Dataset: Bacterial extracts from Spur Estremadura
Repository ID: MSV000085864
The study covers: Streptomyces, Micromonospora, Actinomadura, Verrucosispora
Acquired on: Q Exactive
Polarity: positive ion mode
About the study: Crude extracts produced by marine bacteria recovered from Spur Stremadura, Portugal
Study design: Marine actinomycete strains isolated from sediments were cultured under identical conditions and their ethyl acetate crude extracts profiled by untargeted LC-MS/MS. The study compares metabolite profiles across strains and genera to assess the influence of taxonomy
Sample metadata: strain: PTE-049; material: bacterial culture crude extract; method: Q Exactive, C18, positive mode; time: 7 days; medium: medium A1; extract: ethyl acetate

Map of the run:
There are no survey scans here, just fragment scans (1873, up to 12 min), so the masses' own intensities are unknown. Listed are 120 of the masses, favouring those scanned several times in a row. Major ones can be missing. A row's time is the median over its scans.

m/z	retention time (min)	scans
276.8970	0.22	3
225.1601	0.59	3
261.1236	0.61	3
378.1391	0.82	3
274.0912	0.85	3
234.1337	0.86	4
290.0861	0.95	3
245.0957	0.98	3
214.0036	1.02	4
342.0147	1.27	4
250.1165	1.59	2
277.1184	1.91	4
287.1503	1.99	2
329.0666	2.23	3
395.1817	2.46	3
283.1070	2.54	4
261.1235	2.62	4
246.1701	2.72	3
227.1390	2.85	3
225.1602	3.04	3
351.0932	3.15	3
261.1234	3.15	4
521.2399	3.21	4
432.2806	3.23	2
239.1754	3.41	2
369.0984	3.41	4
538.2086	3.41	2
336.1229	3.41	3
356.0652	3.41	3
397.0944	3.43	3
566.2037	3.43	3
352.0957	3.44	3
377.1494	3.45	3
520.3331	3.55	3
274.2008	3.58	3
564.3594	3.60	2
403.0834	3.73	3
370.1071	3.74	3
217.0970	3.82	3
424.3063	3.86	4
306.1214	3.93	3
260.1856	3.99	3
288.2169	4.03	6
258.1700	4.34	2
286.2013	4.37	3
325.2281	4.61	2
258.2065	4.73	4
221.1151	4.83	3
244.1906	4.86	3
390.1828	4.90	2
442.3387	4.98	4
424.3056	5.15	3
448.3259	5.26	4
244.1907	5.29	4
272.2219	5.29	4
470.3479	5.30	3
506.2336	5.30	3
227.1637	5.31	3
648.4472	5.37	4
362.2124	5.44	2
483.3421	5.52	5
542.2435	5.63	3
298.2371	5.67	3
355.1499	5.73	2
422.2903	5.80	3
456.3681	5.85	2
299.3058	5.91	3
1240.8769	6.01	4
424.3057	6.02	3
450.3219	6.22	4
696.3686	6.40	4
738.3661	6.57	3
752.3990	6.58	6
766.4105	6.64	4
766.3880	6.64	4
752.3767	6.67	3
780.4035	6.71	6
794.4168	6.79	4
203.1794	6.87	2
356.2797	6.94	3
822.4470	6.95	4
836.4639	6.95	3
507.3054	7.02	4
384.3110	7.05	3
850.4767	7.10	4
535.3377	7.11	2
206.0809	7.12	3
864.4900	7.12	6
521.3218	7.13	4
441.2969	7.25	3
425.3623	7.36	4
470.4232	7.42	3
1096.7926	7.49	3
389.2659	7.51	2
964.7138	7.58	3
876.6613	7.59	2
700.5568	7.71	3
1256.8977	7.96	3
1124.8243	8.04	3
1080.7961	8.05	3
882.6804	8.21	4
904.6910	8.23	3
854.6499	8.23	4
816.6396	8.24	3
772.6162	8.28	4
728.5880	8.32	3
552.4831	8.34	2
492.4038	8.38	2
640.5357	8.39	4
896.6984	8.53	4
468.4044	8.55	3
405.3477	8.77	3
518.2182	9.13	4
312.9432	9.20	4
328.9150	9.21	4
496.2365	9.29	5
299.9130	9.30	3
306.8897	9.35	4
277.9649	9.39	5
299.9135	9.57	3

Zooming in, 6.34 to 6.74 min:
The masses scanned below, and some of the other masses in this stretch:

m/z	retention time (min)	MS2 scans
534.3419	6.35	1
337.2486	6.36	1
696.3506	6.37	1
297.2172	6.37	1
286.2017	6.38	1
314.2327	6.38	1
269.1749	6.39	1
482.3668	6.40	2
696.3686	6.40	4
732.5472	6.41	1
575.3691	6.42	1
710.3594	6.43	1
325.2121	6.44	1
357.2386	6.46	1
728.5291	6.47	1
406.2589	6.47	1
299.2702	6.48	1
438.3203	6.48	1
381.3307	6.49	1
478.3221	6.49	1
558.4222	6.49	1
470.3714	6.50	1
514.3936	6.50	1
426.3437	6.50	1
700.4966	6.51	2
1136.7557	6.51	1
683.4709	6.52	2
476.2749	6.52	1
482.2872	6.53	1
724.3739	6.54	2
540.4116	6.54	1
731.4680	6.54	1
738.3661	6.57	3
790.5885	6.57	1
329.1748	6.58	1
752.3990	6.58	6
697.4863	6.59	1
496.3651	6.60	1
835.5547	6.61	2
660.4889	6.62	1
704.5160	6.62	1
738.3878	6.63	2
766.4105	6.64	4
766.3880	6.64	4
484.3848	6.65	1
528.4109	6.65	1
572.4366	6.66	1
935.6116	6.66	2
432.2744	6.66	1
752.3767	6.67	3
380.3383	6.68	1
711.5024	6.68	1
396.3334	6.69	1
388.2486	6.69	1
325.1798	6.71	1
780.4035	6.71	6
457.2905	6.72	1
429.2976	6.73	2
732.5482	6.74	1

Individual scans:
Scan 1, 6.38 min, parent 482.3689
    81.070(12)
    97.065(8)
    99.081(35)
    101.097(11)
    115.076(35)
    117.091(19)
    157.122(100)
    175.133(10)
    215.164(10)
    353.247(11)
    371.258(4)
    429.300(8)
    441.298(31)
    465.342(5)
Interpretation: Ion C24H52NO8+, likely [M+NH4]+ of C24H48O8; structure open.
Peak assignments: 81.070: C6H9+ | 97.065: C6H9O+ | 99.081: C6H11O+ | 101.097: C6H13O+ | 115.076: C6H11O2+ | 117.091: C6H13O2+ | 157.122: C9H17O2+ | 175.133: C9H19O3+ | 215.164: C12H23O3+ | 465.342: C24H49O8+ (NH3 lost)
Possible structures for C24H48O8 [M+NH4]+ (probability): 0.16 C=CCOCC(C)OCC(C)OCC(C)OCC(C)OCC(C)OCC(C)OCC(C)O (in silico) | 0.05 1,5,9,13,17,21,25,29-octaoxacyclodotriacontane, C1COCCCOCCCOCCCOCCCOCCCOCCCOCCCOC1 | 0.05 CCC(C)(C)C(=O)OCCCOCCCOCCCOCCCOCCCOCCCO | 0.74 none of these

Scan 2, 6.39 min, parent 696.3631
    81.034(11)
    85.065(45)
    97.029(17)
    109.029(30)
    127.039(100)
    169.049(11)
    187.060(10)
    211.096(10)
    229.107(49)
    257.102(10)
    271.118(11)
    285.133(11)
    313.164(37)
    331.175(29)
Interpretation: Low-mass fragments fit 127.039 C6H7O3+, 109.029 C6H5O2+, 97.029 C5H5O2+, 85.065 C5H9O+, 81.034 C5H5O+.

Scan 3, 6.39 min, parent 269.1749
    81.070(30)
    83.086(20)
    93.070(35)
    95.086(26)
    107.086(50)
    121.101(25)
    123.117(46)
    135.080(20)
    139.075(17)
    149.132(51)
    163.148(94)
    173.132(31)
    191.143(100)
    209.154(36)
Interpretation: Ion C15H25O4+, likely [M+H]+ of C15H24O4; structure open.
Peak assignments: 81.070: C6H9+ | 83.086: C6H11+ | 93.070: C7H9+ | 95.086: C7H11+ | 107.086: C8H11+ | 121.101: C9H13+ | 123.117: C9H15+ | 135.080: C9H11O+ | 139.075: C8H11O2+ | 149.132: C11H17+ | 163.148: C12H19+ | 173.132: C13H17+ | 191.143: C13H19O+ (C2H6O3 lost) | 209.154: C13H21O2+ (C2H4O2 lost)

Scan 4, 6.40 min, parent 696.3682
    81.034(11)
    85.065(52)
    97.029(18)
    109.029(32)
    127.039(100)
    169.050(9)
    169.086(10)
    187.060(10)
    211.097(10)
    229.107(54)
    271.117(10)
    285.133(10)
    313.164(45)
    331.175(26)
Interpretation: Low-mass fragments fit 127.039 C6H7O3+, 109.029 C6H5O2+, 97.029 C5H5O2+, 85.065 C5H9O+, 81.034 C5H5O+.

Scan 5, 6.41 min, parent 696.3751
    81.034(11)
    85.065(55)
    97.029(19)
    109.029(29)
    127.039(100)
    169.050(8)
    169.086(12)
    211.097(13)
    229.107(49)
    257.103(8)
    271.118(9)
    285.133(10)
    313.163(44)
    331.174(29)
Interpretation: Low-mass fragments fit 127.039 C6H7O3+, 109.029 C6H5O2+, 97.029 C5H5O2+, 85.065 C5H9O+, 81.034 C5H5O+. Candidate ion formulas, none certain: C39H54NO10+, score 0.33.

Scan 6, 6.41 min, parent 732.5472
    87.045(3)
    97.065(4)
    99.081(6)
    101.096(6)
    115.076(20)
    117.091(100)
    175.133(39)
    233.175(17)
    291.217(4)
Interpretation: [M+NH4]+ of C36H74O13, probably PPG (12), CC(O)COC(C)COC(C)COC(C)COC(C)COC(C)COC(C)COC(C)COC(C)COC(C)COC(C)COC(C)CO. Class: Organooxygen compounds.
Peak assignments: 99.081: C6H11O+ | 101.096: C6H13O+ | 115.076: C6H11O2+ | 117.091: C6H13O2+ | 175.133: C9H19O3+ | 233.175: C12H25O4+
Possible structures for C36H74O13 [M+NH4]+ (probability): 0.89 PPG (12), CC(O)COC(C)COC(C)COC(C)COC(C)COC(C)COC(C)COC(C)COC(C)COC(C)COC(C)COC(C)CO | 0.11 none of these

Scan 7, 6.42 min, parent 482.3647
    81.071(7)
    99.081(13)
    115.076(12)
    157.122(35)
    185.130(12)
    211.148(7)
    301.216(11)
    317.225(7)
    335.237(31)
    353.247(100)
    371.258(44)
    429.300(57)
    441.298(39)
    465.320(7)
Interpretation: Low-mass fragments fit 115.076 C6H11O2+, 99.081 C6H11O+, 81.071 C6H9+.

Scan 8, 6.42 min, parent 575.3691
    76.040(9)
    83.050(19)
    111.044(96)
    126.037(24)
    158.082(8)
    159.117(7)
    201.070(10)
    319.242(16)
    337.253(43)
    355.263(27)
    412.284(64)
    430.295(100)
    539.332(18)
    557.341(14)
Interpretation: Tentative composition C32H51N2O7+.
Peak assignments: 76.040: C2H6NO2+ | 83.050: C5H7O+ | 111.044: C6H7O2+ | 158.082: C7H12NO3+ | 159.117: C12H15+ | 201.070: C16H9+ | 319.242: C24H31+ | 337.253: C24H33O+ | 355.263: C24H35O2+ | 412.284: C26H38NO3+ | 430.295: C26H40NO4+

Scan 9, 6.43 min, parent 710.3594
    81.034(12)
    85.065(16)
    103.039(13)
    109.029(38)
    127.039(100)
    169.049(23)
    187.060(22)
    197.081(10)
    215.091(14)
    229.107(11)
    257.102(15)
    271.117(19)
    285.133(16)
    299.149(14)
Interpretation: Ion C32H56NO16+, likely [M+NH4]+ of C32H52O16; structure open.
Peak assignments: 81.034: C5H5O+ | 85.065: C5H9O+ | 103.039: C4H7O3+ | 109.029: C6H5O2+ | 127.039: C6H7O3+ | 169.049: C8H9O4+ | 187.060: C8H11O5+ | 197.081: C10H13O4+ | 215.091: C10H15O5+ | 229.107: C11H17O5+ | 257.102: C12H17O6+ | 271.117: C13H19O6+ | 285.133: C14H21O6+ | 299.149: C15H23O6+

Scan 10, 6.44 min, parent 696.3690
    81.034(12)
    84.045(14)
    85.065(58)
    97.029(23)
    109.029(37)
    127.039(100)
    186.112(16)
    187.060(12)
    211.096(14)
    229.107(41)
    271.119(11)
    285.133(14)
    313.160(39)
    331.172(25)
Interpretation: Low-mass fragments fit 127.039 C6H7O3+, 109.029 C6H5O2+, 97.029 C5H5O2+, 85.065 C5H9O+, 84.045 C4H6NO+, 81.034 C5H5O+.

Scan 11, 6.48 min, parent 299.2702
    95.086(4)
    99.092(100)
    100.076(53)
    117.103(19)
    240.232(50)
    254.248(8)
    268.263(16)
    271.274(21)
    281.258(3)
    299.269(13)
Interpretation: Ion C17H35N2O2+, likely [M+H]+ of C17H34N2O2; structure open.
Peak assignments: 99.092: C5H11N2+ | 100.076: C5H10NO+ | 117.103: C5H13N2O+ | 240.232: C15H30NO+ (C2H5NO lost) | 254.248: C16H32NO+ (CH3NO lost) | 271.274: C16H35N2O+ (CO lost) | 299.269: C17H35N2O2+ precursor
Possible structures for C17H34N2O2 [M+H]+ (probability): 0.08 CCCCCCCCCCCC(=O)NCCCN(C)C=O (in silico) | 0.03 CCCCCCCCCCCC(=O)NCCCCNC=O (in silico) | 0.89 none of these

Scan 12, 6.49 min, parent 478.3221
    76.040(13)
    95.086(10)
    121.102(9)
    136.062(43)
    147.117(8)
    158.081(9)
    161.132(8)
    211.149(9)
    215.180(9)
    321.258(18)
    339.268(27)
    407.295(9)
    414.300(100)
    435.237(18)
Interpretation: Low-mass fragments fit 161.132 C12H17+, 147.117 C11H15+, 136.062 C5H6N5+, 121.102 C9H13+, 95.086 C7H11+, 76.040 C2H6NO2+. Commonly read as 136.062 (protonated adenine), though other structures fit.

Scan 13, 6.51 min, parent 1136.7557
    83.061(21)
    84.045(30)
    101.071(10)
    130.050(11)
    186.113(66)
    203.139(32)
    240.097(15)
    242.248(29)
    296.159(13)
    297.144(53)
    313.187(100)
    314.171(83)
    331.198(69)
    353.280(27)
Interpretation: Low-mass fragments fit 130.050 C5H8NO3+, 101.071 C4H9N2O+, 84.045 C4H6NO+, 83.061 C4H7N2+. Commonly read as 84.045 (glutamate or glutamine fragment), though other structures fit.

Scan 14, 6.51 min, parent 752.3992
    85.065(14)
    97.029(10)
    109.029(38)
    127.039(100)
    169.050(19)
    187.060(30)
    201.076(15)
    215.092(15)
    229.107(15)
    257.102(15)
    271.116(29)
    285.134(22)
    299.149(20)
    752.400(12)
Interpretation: Low-mass fragments fit 127.039 C6H7O3+, 109.029 C6H5O2+, 97.029 C5H5O2+, 85.065 C5H9O+. Candidate ion formulas, none certain: C42H58NO11+, score 0.30.

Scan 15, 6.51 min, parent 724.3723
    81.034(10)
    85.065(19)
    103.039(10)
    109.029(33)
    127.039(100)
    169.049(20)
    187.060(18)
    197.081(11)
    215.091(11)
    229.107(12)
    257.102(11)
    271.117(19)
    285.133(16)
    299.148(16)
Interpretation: Ion C33H58NO16+, likely [M+NH4]+ of C33H54O16; structure open. Class: Saccharolipids.
Peak assignments: 81.034: C5H5O+ | 85.065: C5H9O+ | 103.039: C4H7O3+ | 109.029: C6H5O2+ | 127.039: C6H7O3+ | 169.049: C8H9O4+ | 187.060: C8H11O5+ | 197.081: C10H13O4+ | 215.091: C10H15O5+ | 229.107: C11H17O5+ | 257.102: C12H17O6+ | 271.117: C13H19O6+ | 285.133: C14H21O6+ | 299.148: C15H23O6+

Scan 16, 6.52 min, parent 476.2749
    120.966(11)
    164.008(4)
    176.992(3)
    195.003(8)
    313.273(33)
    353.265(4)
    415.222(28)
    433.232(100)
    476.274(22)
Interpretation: C21H44NO7P, seen as [M+Na]+: LPE 16:0. The spectrum gives chain length, not branching or attachment site. Compound class: lysophosphatidylethanolamine.
Peak assignments: 164.008: C2H8NNaO4P+ | 176.992: C3H7NaO5P+ | 195.003: C3H9NaO6P+ | 313.273: C19H37O3+ | 353.265: C19H38NaO4+ | 415.222: C19H37NaO6P+ (C2H7NO lost) | 433.232: C19H39NaO7P+ (C2H5N lost) | 476.274: C21H44NNaO7P+ precursor

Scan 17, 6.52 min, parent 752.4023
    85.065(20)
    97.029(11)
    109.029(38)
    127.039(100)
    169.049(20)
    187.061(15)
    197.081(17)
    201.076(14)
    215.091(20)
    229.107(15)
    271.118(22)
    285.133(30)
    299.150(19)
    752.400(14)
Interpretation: Low-mass fragments fit 127.039 C6H7O3+, 109.029 C6H5O2+, 97.029 C5H5O2+, 85.065 C5H9O+. Candidate ion formulas, none certain: C42H58NO11+, score 0.12.

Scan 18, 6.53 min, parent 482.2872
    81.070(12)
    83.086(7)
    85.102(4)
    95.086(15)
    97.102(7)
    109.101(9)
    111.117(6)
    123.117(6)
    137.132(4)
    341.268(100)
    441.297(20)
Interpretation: The ion is C22H45NO8P+. Class: Glycerophospholipids.
Peak assignments: 81.070: C6H9+ | 83.086: C6H11+ | 95.086: C7H11+ | 97.102: C7H13+ | 109.101: C8H13+ | 111.117: C8H15+ | 123.117: C9H15+ | 341.268: C20H37O4+

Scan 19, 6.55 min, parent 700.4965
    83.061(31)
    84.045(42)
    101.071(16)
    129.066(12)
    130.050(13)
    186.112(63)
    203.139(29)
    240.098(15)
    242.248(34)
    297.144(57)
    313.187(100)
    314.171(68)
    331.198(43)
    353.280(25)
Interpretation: Low-mass fragments fit 130.050 C5H8NO3+, 129.066 C5H9N2O2+, 101.071 C4H9N2O+, 84.045 C4H6NO+, 83.061 C4H7N2+. Commonly read as 84.045 (glutamate or glutamine fragment), though other structures fit.

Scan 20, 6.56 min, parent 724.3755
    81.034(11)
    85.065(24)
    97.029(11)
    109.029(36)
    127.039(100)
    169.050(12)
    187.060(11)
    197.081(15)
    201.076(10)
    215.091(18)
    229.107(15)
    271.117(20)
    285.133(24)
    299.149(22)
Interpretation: Ion C33H58NO16+, likely [M+NH4]+ of C33H54O16; structure open. Class: Saccharolipids.
Peak assignments: 81.034: C5H5O+ | 85.065: C5H9O+ | 97.029: C5H5O2+ | 109.029: C6H5O2+ | 127.039: C6H7O3+ | 169.050: C8H9O4+ | 187.060: C8H11O5+ | 197.081: C10H13O4+ | 201.076: C9H13O5+ | 215.091: C10H15O5+ | 229.107: C11H17O5+ | 271.117: C13H19O6+ | 285.133: C14H21O6+ | 299.149: C15H23O6+

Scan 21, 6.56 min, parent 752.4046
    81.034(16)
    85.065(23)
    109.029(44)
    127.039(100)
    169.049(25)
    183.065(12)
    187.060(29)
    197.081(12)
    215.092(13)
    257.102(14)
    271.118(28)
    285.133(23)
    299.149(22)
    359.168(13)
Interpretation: Low-mass fragments fit 127.039 C6H7O3+, 109.029 C6H5O2+, 85.065 C5H9O+, 81.034 C5H5O+.

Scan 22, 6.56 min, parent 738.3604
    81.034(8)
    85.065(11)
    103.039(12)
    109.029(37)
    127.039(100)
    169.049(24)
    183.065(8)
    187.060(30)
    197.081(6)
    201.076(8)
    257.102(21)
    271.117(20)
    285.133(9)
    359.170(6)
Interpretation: Low-mass fragments fit 127.039 C6H7O3+, 109.029 C6H5O2+, 103.039 C4H7O3+, 85.065 C5H9O+, 81.034 C5H5O+. Candidate ion formulas, none certain: C37H57NO12P+, score 0.08.

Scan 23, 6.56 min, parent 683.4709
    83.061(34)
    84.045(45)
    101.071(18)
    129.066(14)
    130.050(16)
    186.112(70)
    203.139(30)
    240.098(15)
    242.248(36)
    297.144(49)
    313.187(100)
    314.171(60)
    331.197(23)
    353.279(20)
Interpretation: Tentative composition C34H63N6O8+.
Peak assignments: 83.061: C4H7N2+ | 84.045: C4H6NO+ | 101.071: C4H9N2O+ | 129.066: C5H9N2O2+ | 130.050: C5H8NO3+ | 186.112: C9H16NO3+ | 203.139: C9H19N2O3+ | 240.098: C10H14N3O4+ | 242.248: C15H32NO+ | 297.144: C14H21N2O5+ | 314.171: C14H24N3O5+ | 331.197: C14H27N4O5+ | 353.279: C20H37N2O3+

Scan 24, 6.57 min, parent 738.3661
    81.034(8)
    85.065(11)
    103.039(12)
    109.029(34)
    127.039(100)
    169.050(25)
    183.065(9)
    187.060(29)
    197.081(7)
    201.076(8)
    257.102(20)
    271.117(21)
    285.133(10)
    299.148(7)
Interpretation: Low-mass fragments fit 127.039 C6H7O3+, 109.029 C6H5O2+, 103.039 C4H7O3+, 85.065 C5H9O+, 81.034 C5H5O+.

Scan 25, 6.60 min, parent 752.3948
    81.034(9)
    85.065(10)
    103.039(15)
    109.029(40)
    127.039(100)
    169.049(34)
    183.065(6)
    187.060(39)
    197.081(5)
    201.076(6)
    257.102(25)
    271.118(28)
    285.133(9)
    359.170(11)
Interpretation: Low-mass fragments fit 127.039 C6H7O3+, 109.029 C6H5O2+, 103.039 C4H7O3+, 85.065 C5H9O+, 81.034 C5H5O+. Candidate ion formulas, none certain: C49H54NO6+, score 0.36.

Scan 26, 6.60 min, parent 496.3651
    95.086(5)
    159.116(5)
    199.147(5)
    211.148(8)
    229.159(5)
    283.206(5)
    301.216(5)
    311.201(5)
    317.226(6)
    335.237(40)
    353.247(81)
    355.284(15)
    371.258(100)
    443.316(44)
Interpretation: Ion C28H50NO6+, likely [M+NH4]+ of C28H46O6; structure open. Some main peaks are unassigned, so the spectrum may be mixed.

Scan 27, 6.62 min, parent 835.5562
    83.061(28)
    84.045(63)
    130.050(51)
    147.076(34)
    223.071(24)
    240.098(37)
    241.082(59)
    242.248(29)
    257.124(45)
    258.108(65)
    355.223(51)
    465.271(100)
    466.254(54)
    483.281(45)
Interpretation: Low-mass fragments fit 147.076 C5H11N2O3+, 130.050 C5H8NO3+, 84.045 C4H6NO+, 83.061 C4H7N2+. Commonly read as 84.045 (glutamate or glutamine fragment), though other structures fit.

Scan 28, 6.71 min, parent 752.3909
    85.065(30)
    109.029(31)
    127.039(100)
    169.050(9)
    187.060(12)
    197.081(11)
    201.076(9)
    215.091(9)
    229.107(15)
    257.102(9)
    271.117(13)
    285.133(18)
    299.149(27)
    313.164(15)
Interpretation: Low-mass fragments fit 127.039 C6H7O3+, 109.029 C6H5O2+, 85.065 C5H9O+.

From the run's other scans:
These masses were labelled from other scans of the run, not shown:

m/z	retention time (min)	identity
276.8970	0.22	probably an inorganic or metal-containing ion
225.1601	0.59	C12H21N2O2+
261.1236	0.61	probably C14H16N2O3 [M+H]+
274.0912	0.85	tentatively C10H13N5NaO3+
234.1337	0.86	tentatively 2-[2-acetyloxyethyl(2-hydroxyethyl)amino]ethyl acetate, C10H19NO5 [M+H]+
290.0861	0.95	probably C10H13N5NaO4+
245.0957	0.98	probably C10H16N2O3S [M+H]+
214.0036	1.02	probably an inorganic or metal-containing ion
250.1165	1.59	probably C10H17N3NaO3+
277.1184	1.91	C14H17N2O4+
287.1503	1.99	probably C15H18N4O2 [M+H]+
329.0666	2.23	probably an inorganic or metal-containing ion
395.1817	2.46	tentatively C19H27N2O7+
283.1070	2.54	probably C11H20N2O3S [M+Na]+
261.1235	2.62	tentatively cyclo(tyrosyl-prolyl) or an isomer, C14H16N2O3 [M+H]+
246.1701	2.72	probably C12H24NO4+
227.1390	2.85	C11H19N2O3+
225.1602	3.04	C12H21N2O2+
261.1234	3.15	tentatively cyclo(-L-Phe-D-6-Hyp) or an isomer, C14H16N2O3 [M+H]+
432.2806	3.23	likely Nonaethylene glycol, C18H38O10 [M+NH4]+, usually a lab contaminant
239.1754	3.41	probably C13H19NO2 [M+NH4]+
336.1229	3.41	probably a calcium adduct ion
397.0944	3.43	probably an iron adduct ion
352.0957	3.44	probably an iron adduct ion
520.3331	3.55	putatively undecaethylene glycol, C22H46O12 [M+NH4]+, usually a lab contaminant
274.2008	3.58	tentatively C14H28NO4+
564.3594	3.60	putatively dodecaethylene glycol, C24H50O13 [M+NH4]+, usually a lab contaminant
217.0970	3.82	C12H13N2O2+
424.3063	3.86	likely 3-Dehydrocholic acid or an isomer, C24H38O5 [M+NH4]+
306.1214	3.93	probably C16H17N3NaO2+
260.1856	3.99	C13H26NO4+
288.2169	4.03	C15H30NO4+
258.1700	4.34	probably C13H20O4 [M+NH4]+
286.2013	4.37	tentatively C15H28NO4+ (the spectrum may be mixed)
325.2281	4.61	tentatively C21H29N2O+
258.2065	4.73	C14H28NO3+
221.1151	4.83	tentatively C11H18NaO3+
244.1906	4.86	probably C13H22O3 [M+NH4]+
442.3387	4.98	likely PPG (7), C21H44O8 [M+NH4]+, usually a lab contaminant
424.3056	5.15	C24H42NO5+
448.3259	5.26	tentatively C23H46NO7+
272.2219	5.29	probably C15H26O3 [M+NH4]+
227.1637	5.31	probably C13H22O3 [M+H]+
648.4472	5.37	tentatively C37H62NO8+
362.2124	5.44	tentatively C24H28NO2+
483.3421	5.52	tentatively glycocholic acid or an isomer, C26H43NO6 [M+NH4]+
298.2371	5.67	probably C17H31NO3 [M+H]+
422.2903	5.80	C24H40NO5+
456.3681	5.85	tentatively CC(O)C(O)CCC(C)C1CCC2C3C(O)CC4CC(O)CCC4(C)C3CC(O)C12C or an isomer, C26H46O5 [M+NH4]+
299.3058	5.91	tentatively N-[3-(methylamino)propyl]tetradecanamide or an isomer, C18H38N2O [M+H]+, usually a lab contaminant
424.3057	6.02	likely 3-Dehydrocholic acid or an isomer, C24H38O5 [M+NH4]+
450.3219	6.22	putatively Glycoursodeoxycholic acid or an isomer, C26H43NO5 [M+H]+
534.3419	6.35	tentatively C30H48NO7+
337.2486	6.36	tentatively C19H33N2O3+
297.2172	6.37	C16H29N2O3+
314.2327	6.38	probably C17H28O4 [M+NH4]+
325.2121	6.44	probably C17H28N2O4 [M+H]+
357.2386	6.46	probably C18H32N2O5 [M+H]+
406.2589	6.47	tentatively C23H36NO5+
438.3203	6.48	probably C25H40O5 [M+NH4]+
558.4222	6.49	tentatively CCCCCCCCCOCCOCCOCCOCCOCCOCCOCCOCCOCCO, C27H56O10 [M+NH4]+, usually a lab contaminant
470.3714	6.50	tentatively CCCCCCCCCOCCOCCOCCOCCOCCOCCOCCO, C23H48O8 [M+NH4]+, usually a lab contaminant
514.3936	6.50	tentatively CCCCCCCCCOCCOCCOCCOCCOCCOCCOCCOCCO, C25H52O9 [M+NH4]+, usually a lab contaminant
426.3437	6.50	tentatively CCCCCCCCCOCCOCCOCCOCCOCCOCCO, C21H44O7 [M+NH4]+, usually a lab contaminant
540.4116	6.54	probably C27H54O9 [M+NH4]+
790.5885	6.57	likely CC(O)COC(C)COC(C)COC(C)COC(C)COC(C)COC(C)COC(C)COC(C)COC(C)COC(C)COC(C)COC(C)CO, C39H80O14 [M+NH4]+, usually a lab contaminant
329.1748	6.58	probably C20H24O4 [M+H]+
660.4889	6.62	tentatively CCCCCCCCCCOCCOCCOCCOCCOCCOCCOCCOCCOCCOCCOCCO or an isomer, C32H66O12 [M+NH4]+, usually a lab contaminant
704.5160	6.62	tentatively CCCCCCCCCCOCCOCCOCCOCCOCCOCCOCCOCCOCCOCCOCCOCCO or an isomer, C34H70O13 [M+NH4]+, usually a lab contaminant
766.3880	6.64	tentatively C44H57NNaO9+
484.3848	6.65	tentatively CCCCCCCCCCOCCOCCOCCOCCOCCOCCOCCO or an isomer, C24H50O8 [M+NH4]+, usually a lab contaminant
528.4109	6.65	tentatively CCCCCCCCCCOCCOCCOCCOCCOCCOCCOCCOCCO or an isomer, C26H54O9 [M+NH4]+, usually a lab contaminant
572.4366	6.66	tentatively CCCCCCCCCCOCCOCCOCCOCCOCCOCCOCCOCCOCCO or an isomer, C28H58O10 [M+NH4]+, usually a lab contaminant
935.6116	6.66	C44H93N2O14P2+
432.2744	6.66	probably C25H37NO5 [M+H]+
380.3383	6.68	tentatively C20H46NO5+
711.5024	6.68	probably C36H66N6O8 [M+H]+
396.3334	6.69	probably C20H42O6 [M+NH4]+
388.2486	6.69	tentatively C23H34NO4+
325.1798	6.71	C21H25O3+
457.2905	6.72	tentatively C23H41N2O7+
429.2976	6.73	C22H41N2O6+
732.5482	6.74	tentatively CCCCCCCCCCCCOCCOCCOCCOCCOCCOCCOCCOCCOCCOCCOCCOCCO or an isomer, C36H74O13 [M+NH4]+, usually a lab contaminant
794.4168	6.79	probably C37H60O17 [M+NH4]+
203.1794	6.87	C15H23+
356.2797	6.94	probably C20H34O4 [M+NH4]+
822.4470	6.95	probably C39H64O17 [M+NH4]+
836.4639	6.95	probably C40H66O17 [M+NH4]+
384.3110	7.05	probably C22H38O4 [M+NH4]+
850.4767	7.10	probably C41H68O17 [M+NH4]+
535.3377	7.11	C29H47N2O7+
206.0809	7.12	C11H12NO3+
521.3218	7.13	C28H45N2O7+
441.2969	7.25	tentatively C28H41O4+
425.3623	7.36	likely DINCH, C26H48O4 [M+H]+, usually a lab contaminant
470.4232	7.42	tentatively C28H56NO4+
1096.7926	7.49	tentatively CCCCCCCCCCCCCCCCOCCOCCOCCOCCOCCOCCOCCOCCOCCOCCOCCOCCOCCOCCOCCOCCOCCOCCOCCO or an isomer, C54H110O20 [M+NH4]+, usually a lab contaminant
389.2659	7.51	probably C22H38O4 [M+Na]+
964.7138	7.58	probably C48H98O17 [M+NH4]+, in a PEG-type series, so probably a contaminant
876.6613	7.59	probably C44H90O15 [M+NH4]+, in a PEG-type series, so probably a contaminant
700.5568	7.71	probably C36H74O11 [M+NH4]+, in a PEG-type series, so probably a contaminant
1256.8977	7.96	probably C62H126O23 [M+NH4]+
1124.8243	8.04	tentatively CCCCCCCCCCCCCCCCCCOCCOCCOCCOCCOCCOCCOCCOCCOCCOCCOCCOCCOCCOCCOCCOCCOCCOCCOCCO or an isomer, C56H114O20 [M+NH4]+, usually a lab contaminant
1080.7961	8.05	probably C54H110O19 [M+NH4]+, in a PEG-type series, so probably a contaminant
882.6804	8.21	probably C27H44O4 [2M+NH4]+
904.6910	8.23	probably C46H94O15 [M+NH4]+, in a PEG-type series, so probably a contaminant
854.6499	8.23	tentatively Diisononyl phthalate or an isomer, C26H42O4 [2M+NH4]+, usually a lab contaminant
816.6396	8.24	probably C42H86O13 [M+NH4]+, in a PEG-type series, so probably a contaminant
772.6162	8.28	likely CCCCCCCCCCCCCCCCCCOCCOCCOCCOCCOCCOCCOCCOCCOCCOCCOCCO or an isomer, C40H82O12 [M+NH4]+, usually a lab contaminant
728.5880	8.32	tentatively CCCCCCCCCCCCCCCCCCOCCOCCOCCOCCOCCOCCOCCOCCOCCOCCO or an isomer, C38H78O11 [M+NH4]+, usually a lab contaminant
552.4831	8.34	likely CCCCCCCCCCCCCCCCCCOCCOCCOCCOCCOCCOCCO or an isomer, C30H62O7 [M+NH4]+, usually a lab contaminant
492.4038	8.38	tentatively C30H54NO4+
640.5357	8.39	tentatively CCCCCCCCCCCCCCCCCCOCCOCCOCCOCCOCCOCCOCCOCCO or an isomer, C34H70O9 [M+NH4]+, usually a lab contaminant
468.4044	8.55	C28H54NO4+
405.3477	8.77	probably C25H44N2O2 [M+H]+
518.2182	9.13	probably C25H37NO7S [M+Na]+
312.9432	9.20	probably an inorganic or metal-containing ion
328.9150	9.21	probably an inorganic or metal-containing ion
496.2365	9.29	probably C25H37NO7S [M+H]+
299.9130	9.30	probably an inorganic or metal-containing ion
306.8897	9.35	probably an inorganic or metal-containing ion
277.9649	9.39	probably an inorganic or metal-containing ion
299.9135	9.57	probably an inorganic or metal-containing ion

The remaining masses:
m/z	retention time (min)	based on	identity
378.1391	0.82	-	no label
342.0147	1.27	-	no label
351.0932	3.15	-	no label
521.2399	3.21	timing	probably [2M+H]+ of the molecule that gives 261.1234 (tentatively cyclo(-L-Phe-D-6-Hyp) or an isomer)
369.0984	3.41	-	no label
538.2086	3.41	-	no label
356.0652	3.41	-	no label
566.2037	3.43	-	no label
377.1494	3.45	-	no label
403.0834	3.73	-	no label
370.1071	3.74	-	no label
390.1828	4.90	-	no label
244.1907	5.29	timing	probably [M+NH4]+ of the molecule that gives 227.1637 (C13H22O3)
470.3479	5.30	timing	probably [2M+NH4]+ of the molecule that gives 227.1637 (C13H22O3)
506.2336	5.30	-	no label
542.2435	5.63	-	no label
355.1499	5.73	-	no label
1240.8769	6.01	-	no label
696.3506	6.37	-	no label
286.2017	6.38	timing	probably [M+NH4]+ of the molecule that gives 269.1749 (C15H24O4)
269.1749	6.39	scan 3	probably C15H24O4 [M+H]+
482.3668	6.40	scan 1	probably C24H48O8 [M+NH4]+
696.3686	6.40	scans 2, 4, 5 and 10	no label
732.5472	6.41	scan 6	likely PPG (12), C36H74O13 [M+NH4]+, usually a lab contaminant
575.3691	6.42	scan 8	tentatively C32H51N2O7+
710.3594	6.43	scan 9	probably C32H52O16 [M+NH4]+
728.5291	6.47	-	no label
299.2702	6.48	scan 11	probably C17H34N2O2 [M+H]+
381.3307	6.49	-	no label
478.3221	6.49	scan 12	no label
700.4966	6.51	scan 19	no label
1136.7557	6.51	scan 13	no label
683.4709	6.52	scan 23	tentatively C34H63N6O8+
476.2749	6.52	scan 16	putatively LPE 16:0, C21H44NO7P [M+Na]+
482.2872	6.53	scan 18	C22H45NO8P+
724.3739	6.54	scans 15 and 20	probably C33H54O16 [M+NH4]+
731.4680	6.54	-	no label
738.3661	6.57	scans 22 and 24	no label
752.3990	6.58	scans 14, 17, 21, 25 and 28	no label
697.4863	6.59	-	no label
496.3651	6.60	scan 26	probably C28H46O6 [M+NH4]+ (the spectrum may be mixed)
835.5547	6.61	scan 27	no label
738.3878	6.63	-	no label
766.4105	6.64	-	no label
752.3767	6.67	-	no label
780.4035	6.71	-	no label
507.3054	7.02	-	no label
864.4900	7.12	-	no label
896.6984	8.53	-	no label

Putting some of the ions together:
- At 3.15 min, 2 masses probably come from one molecule, tentatively cyclo(-L-Phe-D-6-Hyp) or an isomer (C14H16N2O3): 261.1234 [M+H]+ and 521.2399 [2M+H]+.
- At 5.31 min, 3 masses probably come from one molecule, C13H22O3: 227.1637 [M+H]+, 244.1907 [M+NH4]+ and 470.3479 [2M+NH4]+.
- At 6.39 min, 2 masses probably come from one molecule, C15H24O4: 269.1749 [M+H]+ and 286.2017 [M+NH4]+.